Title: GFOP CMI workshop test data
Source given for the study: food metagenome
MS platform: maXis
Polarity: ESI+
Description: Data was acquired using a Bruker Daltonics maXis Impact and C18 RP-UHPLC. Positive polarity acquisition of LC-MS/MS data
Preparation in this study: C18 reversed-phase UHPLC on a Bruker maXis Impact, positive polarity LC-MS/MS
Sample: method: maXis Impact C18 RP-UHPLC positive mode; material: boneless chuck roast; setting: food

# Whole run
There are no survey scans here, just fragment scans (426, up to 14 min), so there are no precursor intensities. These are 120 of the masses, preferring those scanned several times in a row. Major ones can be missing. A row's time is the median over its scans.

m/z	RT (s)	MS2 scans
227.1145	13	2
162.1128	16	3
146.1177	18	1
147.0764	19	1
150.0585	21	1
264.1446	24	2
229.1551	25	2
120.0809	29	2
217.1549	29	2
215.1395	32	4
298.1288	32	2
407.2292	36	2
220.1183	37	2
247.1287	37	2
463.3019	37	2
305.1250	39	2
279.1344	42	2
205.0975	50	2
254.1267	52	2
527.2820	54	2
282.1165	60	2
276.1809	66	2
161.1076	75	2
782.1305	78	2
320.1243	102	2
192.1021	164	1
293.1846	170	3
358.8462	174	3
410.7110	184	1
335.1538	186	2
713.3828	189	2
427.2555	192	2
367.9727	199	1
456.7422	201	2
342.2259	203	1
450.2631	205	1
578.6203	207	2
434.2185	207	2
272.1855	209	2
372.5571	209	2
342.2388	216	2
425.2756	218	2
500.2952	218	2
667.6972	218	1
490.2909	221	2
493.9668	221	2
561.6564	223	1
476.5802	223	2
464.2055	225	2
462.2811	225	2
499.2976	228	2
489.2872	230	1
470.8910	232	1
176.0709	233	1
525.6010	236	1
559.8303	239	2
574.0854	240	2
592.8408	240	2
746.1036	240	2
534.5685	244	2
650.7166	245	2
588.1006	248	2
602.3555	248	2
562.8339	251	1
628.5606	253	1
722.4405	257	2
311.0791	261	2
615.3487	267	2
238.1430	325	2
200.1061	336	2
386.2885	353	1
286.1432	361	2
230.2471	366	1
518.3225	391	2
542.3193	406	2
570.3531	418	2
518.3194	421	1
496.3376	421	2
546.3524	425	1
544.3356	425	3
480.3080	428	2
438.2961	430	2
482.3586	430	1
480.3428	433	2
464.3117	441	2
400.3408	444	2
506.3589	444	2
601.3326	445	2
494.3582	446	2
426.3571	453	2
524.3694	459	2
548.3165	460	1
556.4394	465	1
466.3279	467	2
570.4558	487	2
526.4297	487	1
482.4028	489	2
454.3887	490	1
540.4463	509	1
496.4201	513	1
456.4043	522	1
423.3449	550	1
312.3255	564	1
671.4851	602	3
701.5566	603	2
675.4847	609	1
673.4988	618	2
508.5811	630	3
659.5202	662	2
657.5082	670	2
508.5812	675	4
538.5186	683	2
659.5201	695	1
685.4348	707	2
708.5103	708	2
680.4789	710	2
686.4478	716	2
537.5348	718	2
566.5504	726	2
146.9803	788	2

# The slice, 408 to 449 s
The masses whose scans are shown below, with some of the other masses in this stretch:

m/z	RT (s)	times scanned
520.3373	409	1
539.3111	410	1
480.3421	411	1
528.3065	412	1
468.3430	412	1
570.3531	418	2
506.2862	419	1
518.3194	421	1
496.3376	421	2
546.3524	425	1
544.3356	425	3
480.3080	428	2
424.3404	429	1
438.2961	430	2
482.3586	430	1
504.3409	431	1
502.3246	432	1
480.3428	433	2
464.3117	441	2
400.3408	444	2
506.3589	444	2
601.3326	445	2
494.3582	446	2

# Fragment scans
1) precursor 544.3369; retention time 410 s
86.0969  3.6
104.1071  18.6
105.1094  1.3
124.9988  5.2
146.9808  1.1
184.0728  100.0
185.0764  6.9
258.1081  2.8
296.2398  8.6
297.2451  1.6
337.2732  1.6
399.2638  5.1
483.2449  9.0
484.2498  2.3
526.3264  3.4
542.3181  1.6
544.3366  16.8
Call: Level 3: LPC 20:4 | C28H50NO7P | [M+H]+.
Peaks: 544.3366 = C28H51NO7P+ precursor; 399.2638 = C22H40O4P+; 184.0728 = C5H15NO4P+; 124.9988 = C2H6O4P+; 104.1071 = C5H14NO+

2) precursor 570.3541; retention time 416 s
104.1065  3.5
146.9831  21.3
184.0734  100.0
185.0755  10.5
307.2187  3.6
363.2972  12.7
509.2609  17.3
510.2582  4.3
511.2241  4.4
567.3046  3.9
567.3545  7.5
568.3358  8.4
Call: Likely formula C30H52NO7P ([M+H]+, ion C30H53NO7P+). (p = 0.85). Class: Glycerophospholipids. This scan alone may not settle the call.
Peaks: 184.0734 = C5H15NO4P+; 146.9831 = C4H4O4P+

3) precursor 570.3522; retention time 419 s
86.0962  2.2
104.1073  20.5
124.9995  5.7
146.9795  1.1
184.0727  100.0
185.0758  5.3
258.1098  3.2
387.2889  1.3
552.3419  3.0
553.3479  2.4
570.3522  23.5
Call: LPC 22:5, C30H52NO7P, [M+H]+; lysophosphatidylcholine by its class-specific fragments. Double-bond position and branching are not determined.
Peaks: 570.3522 = C30H53NO7P+ precursor; 184.0727 = C5H15NO4P+; 124.9995 = C2H6O4P+; 104.1073 = C5H14NO+

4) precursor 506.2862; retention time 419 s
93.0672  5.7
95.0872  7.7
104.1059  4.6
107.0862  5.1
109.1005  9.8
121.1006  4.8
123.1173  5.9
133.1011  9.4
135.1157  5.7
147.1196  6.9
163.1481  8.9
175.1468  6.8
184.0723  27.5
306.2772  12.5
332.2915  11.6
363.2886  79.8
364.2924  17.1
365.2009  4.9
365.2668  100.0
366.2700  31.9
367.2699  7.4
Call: The ion is C24H45NO8P+. (p = 0.93). Class: Glycerophospholipids.
Peaks: 365.2668 = C22H37O4+; 363.2886 = C23H39O3+; 306.2772 = C20H36NO+; 184.0723 = C5H15NO4P+; 175.1468 = C13H19+; 163.1481 = C12H19+; 135.1157 = C10H15+; 133.1011 = C10H13+; 123.1173 = C9H15+; 121.1006 = C9H13+; 109.1005 = C8H13+; 107.0862 = C8H11+; 104.1059 = C5H14NO+

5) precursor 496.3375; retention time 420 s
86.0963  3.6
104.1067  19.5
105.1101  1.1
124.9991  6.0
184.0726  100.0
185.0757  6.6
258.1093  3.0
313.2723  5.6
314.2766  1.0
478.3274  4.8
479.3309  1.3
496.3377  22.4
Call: Fragments are those of a lysophosphatidylcholine. Mass fits LPC 16:0, C24H50NO7P, as [M+H]+. The spectrum gives chain length, not branching or attachment site.
Peaks: 496.3377 = C24H51NO7P+ precursor; 478.3274 = C24H49NO6P+; 313.2723 = C19H37O3+; 184.0726 = C5H15NO4P+; 124.9991 = C2H6O4P+; 104.1067 = C5H14NO+

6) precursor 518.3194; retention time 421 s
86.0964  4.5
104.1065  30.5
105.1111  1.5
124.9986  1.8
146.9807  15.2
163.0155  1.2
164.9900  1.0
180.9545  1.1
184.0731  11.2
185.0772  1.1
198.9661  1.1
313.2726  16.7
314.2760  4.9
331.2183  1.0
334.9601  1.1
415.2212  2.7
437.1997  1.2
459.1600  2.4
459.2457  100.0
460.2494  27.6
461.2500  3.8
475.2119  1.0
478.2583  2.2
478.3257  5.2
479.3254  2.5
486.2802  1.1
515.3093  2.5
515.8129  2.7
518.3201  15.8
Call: Comes out with scan 5, and together they fit one molecule, C24H50NO7P, as [M+H]+ there and [M+Na]+ here. [M+Na]+ of C24H50NO7P. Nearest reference: LPC 16:0; the fit is partial. The spectrum gives chain length, not branching or attachment site. Belongs to lysophosphatidylcholine.
Peaks: 459.2457 = C21H41NaO7P+; 415.2212 = C19H37NaO6P+; 313.2726 = C19H37O3+; 146.9807 = C2H5NaO4P+; 104.1065 = C5H14NO+; 86.0964 = C5H12N+

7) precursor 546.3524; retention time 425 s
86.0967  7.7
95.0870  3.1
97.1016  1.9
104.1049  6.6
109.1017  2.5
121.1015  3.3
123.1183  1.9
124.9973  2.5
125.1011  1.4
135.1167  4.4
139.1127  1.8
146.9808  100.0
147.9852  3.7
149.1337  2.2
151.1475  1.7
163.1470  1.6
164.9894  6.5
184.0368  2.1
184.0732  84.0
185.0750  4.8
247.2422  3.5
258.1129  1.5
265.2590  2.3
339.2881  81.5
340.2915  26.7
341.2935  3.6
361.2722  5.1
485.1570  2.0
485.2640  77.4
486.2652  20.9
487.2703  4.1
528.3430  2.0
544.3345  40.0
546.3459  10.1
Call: The ion is C28H53NO7P+.

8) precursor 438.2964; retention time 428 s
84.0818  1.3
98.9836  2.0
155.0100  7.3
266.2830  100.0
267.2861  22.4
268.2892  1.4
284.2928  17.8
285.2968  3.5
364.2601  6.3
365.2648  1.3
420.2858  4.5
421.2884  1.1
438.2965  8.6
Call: [M+H]+ of LPE O-16:1, C21H44NO6P; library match, given at the level the spectrum supports. (ether lysophosphatidylethanolamine).
Peaks: 438.2965 = C21H45NO6P+ precursor; 420.2858 = C21H43NO5P+; 364.2601 = C18H39NO4P+; 284.2928 = C18H38NO+; 266.2830 = C18H36N+; 155.0100 = C3H8O5P+; 98.9836 = H4O4P+; 84.0818 = C5H10N+

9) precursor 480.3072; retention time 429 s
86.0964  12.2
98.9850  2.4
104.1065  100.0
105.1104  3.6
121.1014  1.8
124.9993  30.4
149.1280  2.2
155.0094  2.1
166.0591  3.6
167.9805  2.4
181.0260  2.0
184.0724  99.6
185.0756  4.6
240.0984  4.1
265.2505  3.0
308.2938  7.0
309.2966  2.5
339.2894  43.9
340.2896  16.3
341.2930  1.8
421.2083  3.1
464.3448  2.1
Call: The ion is C23H47NO7P+. (p = 1.00). Class: Glycerophospholipids.
Peaks: 339.2894 = C21H39O3+; 308.2938 = C20H38NO+; 240.0984 = C8H19NO5P+; 184.0724 = C5H15NO4P+; 124.9993 = C2H6O4P+; 104.1065 = C5H14NO+; 86.0964 = C5H12N+

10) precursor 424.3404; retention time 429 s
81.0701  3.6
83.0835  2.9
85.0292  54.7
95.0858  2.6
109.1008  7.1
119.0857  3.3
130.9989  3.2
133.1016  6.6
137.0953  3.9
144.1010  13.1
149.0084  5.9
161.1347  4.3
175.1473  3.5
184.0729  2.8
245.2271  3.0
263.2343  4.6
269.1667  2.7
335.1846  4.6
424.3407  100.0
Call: Probably CAR 18:2, C25H46NO4, as [M]+. (p = 0.90).
Peaks: 424.3407 = C25H46NO4+ precursor; 263.2343 = C18H31O+; 245.2271 = C18H29+; 175.1473 = C13H19+; 144.1010 = C7H14NO2+; 137.0953 = C9H13O+; 133.1016 = C10H13+; 119.0857 = C9H11+; 109.1008 = C8H13+; 95.0858 = C7H11+; 85.0292 = C4H5O2+; 81.0701 = C6H9+

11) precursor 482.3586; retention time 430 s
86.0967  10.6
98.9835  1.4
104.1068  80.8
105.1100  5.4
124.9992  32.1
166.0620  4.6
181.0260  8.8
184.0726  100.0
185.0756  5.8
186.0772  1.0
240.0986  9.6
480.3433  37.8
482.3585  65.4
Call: C24H52NO6P, [M+H]+: LPC O-16:0 or an isomer (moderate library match). Compound class: ether lysophosphatidylcholine.
Peaks: 482.3585 = C24H53NO6P+ precursor; 184.0726 = C5H15NO4P+; 166.0620 = C5H13NO3P+; 124.9992 = C2H6O4P+; 104.1068 = C5H14NO+; 98.9835 = H4O4P+; 86.0967 = C5H12N+

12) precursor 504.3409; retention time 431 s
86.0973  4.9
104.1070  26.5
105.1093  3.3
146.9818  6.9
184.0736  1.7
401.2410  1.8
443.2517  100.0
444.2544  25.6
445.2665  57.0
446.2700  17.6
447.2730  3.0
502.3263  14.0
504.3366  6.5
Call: Comes out with scan 11, and the two masses fit one molecule, C24H52NO6P, as [M+H]+ there and [M+Na]+ here. The ion is then C24H52NNaO6P+.

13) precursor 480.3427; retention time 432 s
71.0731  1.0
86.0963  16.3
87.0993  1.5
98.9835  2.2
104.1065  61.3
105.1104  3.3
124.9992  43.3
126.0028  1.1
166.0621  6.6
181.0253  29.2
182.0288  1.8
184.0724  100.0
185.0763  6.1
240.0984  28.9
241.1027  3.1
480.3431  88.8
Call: The ion is C24H51NO6P+. (p = 1.00). Class: Glycerophospholipids.
Peaks: 480.3431 = C24H51NO6P+ precursor; 240.0984 = C8H19NO5P+; 184.0724 = C5H15NO4P+; 181.0253 = C5H10O5P+; 166.0621 = C5H13NO3P+; 124.9992 = C2H6O4P+; 104.1065 = C5H14NO+; 86.0963 = C5H12N+

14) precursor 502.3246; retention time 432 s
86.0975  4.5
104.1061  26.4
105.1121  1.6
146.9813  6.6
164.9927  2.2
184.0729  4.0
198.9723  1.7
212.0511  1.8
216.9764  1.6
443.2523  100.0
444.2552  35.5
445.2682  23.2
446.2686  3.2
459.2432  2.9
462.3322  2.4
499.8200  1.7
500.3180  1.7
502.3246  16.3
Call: Likely formula C24H50NO6P ([M+Na]+, ion C24H50NNaO6P+). (p = 0.99). Class: Glycerophospholipids.
Peaks: 445.2682 = C21H43NaO6P+; 443.2523 = C21H41NaO6P+; 146.9813 = C2H5NaO4P+; 104.1061 = C5H14NO+; 86.0975 = C5H12N+

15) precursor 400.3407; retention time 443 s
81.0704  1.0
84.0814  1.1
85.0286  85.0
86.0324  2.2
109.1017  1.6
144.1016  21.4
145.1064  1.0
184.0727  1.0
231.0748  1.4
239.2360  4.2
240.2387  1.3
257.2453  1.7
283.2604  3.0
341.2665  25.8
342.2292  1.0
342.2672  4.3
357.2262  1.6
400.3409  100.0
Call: Fragments are those of a acylcarnitine. Mass fits CAR 16:0, C23H45NO4, as [M+H]+. Branching and the place of the chain on the backbone are not determined.
Peaks: 400.3409 = C23H46NO4+ precursor; 341.2665 = C20H37O4+; 239.2360 = C16H31O+; 144.1016 = C7H14NO2+; 85.0286 = C4H5O2+

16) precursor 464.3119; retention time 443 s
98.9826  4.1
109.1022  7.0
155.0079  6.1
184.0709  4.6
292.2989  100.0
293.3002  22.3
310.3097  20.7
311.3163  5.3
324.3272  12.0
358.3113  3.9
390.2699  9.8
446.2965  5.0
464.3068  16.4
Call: Likely formula C23H46NO6P ([M+H]+, ion C23H47NO6P+). (p = 0.98). Class: Glycerophospholipids.
Structure candidates for C23H46NO6P [M+H]+, most likely first: 0.14 CCCCCC=CCC=CCCCCCCCCNCCOP(=O)(O)OCC(O)CO (in silico); 0.86 none of these
Peaks: 324.3272 = C21H42NO+; 310.3097 = C20H40NO+; 292.2989 = C20H38N+; 109.1022 = C8H13+

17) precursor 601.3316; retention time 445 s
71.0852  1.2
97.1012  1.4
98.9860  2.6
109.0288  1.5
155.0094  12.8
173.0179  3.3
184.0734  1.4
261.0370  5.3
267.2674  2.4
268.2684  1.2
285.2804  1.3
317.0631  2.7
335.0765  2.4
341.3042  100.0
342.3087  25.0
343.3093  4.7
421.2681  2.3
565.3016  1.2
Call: Probably LPI 18:0, C27H53O12P, as [M+H]+. (p = 0.78).
Peaks: 341.3042 = C21H41O3+; 155.0094 = C3H8O5P+

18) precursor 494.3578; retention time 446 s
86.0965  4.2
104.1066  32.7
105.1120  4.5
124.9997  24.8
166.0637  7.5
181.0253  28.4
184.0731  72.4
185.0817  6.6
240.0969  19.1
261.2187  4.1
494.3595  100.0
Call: Likely formula C25H52NO6P ([M+H]+, ion C25H53NO6P+). (p = 0.99). Class: Glycerophospholipids.
Peaks: 494.3595 = C25H53NO6P+ precursor; 261.2187 = C18H29O+; 184.0731 = C5H15NO4P+; 181.0253 = C5H10O5P+; 124.9997 = C2H6O4P+; 104.1066 = C5H14NO+; 86.0965 = C5H12N+

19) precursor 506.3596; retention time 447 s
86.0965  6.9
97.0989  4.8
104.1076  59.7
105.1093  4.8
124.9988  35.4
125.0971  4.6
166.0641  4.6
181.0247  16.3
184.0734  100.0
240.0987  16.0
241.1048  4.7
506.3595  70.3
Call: A weak lead: LPC O-18:2, C26H52NO6P, [M+H]+. (p = 0.51).
Peaks: 506.3595 = C26H53NO6P+ precursor; 240.0987 = C8H19NO5P+; 184.0734 = C5H15NO4P+; 181.0247 = C5H10O5P+; 125.0971 = C8H13O+; 124.9988 = C2H6O4P+; 104.1076 = C5H14NO+; 86.0965 = C5H12N+

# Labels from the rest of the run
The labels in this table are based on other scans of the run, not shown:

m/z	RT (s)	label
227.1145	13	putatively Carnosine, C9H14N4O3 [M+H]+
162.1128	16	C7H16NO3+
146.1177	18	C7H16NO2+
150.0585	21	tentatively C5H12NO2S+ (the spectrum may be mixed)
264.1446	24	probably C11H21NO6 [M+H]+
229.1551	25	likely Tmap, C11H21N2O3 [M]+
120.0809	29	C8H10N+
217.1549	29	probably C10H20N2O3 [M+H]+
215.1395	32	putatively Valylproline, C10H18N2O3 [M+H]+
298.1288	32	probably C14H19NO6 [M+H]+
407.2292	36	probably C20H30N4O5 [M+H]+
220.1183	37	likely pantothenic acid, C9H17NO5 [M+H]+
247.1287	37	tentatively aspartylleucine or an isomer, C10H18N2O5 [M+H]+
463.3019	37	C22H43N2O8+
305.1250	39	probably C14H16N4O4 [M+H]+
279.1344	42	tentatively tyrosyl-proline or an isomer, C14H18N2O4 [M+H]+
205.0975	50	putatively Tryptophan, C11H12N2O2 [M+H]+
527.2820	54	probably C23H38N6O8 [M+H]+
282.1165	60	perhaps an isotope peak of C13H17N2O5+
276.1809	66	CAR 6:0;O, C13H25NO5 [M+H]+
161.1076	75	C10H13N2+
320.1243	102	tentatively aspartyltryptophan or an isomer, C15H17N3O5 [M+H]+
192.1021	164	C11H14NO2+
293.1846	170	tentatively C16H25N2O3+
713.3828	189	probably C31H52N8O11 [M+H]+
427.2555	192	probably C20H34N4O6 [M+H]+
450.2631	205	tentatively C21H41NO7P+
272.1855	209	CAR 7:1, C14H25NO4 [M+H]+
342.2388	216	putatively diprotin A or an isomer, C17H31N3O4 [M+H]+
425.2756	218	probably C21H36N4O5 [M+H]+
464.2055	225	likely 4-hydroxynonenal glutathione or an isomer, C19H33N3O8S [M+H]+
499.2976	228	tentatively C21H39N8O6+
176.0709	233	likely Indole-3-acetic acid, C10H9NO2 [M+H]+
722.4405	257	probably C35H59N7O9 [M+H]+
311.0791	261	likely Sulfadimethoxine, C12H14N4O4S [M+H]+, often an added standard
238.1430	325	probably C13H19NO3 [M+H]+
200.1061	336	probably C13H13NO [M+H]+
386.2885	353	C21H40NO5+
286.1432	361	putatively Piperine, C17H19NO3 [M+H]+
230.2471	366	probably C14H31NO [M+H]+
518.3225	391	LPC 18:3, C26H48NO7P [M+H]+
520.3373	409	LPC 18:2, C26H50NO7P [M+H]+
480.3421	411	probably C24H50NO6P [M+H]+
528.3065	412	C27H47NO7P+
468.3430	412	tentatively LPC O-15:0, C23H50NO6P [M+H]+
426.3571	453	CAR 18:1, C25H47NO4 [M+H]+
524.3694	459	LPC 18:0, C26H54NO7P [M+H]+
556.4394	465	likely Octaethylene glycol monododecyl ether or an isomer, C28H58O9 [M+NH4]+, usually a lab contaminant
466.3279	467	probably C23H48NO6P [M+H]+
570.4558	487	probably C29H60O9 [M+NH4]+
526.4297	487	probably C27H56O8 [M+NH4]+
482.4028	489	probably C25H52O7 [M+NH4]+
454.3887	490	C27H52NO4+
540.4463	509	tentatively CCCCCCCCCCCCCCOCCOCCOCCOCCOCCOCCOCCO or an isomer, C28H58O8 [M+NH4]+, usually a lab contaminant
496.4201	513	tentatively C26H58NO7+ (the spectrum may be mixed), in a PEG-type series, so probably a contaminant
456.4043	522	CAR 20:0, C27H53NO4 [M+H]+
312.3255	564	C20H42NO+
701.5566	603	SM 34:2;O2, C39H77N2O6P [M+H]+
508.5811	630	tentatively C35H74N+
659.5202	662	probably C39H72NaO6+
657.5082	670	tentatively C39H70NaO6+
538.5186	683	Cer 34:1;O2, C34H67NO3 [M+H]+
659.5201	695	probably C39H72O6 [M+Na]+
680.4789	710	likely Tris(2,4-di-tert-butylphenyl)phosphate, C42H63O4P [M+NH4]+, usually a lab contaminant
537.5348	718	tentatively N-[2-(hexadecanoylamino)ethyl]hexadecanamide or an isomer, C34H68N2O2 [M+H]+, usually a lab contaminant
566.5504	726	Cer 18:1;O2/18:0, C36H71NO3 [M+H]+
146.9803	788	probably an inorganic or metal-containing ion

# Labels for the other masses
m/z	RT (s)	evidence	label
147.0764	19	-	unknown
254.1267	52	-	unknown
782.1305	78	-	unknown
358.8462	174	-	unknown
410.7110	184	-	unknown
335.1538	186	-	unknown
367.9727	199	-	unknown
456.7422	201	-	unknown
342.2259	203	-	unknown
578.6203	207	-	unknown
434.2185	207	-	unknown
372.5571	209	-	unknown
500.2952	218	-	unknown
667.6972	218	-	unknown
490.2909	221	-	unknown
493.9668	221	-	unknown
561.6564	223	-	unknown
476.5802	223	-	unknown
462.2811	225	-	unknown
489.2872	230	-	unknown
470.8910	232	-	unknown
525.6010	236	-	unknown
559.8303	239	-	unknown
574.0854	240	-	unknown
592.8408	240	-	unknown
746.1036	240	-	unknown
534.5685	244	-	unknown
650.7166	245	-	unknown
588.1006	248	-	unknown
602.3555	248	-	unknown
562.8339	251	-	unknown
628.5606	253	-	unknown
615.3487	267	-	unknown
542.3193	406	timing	probably [M+Na]+ of the molecule that gives 520.3373 (LPC 18:2)
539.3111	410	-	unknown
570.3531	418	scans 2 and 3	LPC 22:5, C30H52NO7P [M+H]+
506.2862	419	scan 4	C24H45NO8P+
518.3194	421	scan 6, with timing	probably [M+Na]+ of the molecule that gives 496.3376 (LPC 16:0)
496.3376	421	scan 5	LPC 16:0, C24H50NO7P [M+H]+
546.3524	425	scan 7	probably C28H53NO7P+
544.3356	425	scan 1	LPC 20:4, C28H50NO7P [M+H]+
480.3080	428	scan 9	C23H47NO7P+
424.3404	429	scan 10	likely CAR 18:2, C25H46NO4 [M]+
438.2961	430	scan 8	putatively LPE O-16:1, C21H44NO6P [M+H]+
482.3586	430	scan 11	tentatively LPC O-16:0 or an isomer, C24H52NO6P [M+H]+
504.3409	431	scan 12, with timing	probably [M+Na]+ of the molecule that gives 482.3586 (tentatively LPC O-16:0 or an isomer)
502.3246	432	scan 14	probably C24H50NO6P [M+Na]+
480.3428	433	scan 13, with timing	probably [M+H]+ of the molecule that gives 502.3246 (C24H50NO6P)
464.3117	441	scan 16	probably C23H46NO6P [M+H]+
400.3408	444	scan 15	CAR 16:0, C23H45NO4 [M+H]+
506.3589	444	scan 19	tentatively LPC O-18:2, C26H52NO6P [M+H]+
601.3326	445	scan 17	likely LPI 18:0, C27H53O12P [M+H]+
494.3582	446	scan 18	probably C25H52NO6P [M+H]+
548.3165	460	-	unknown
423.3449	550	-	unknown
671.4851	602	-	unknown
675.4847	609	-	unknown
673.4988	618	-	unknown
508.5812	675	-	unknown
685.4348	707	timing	probably [M+Na]+ of the molecule that gives 680.4789 (likely Tris(2,4-di-tert-butylphenyl)phosphate), usually a lab contaminant
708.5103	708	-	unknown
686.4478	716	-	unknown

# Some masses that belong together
- At 409 s, 2 masses probably come from one molecule, LPC 18:2 (C26H50NO7P): 520.3373 [M+H]+ and 542.3193 [M+Na]+.
- At 421 s, 2 masses probably come from one molecule, LPC 16:0 (C24H50NO7P): 496.3376 [M+H]+ and 518.3194 [M+Na]+.
- At 430 s, 2 masses probably come from one molecule, tentatively LPC O-16:0 or an isomer (C24H52NO6P): 482.3586 [M+H]+ and 504.3409 [M+Na]+.
- At 432 s, 2 masses probably come from one molecule, C24H50NO6P: 502.3246 [M+Na]+ and 480.3428 [M+H]+.
- At 710 s, 2 masses probably come from one molecule, likely Tris(2,4-di-tert-butylphenyl)phosphate (C42H63O4P), usually a lab contaminant: 680.4789 [M+NH4]+ and 685.4348 [M+Na]+.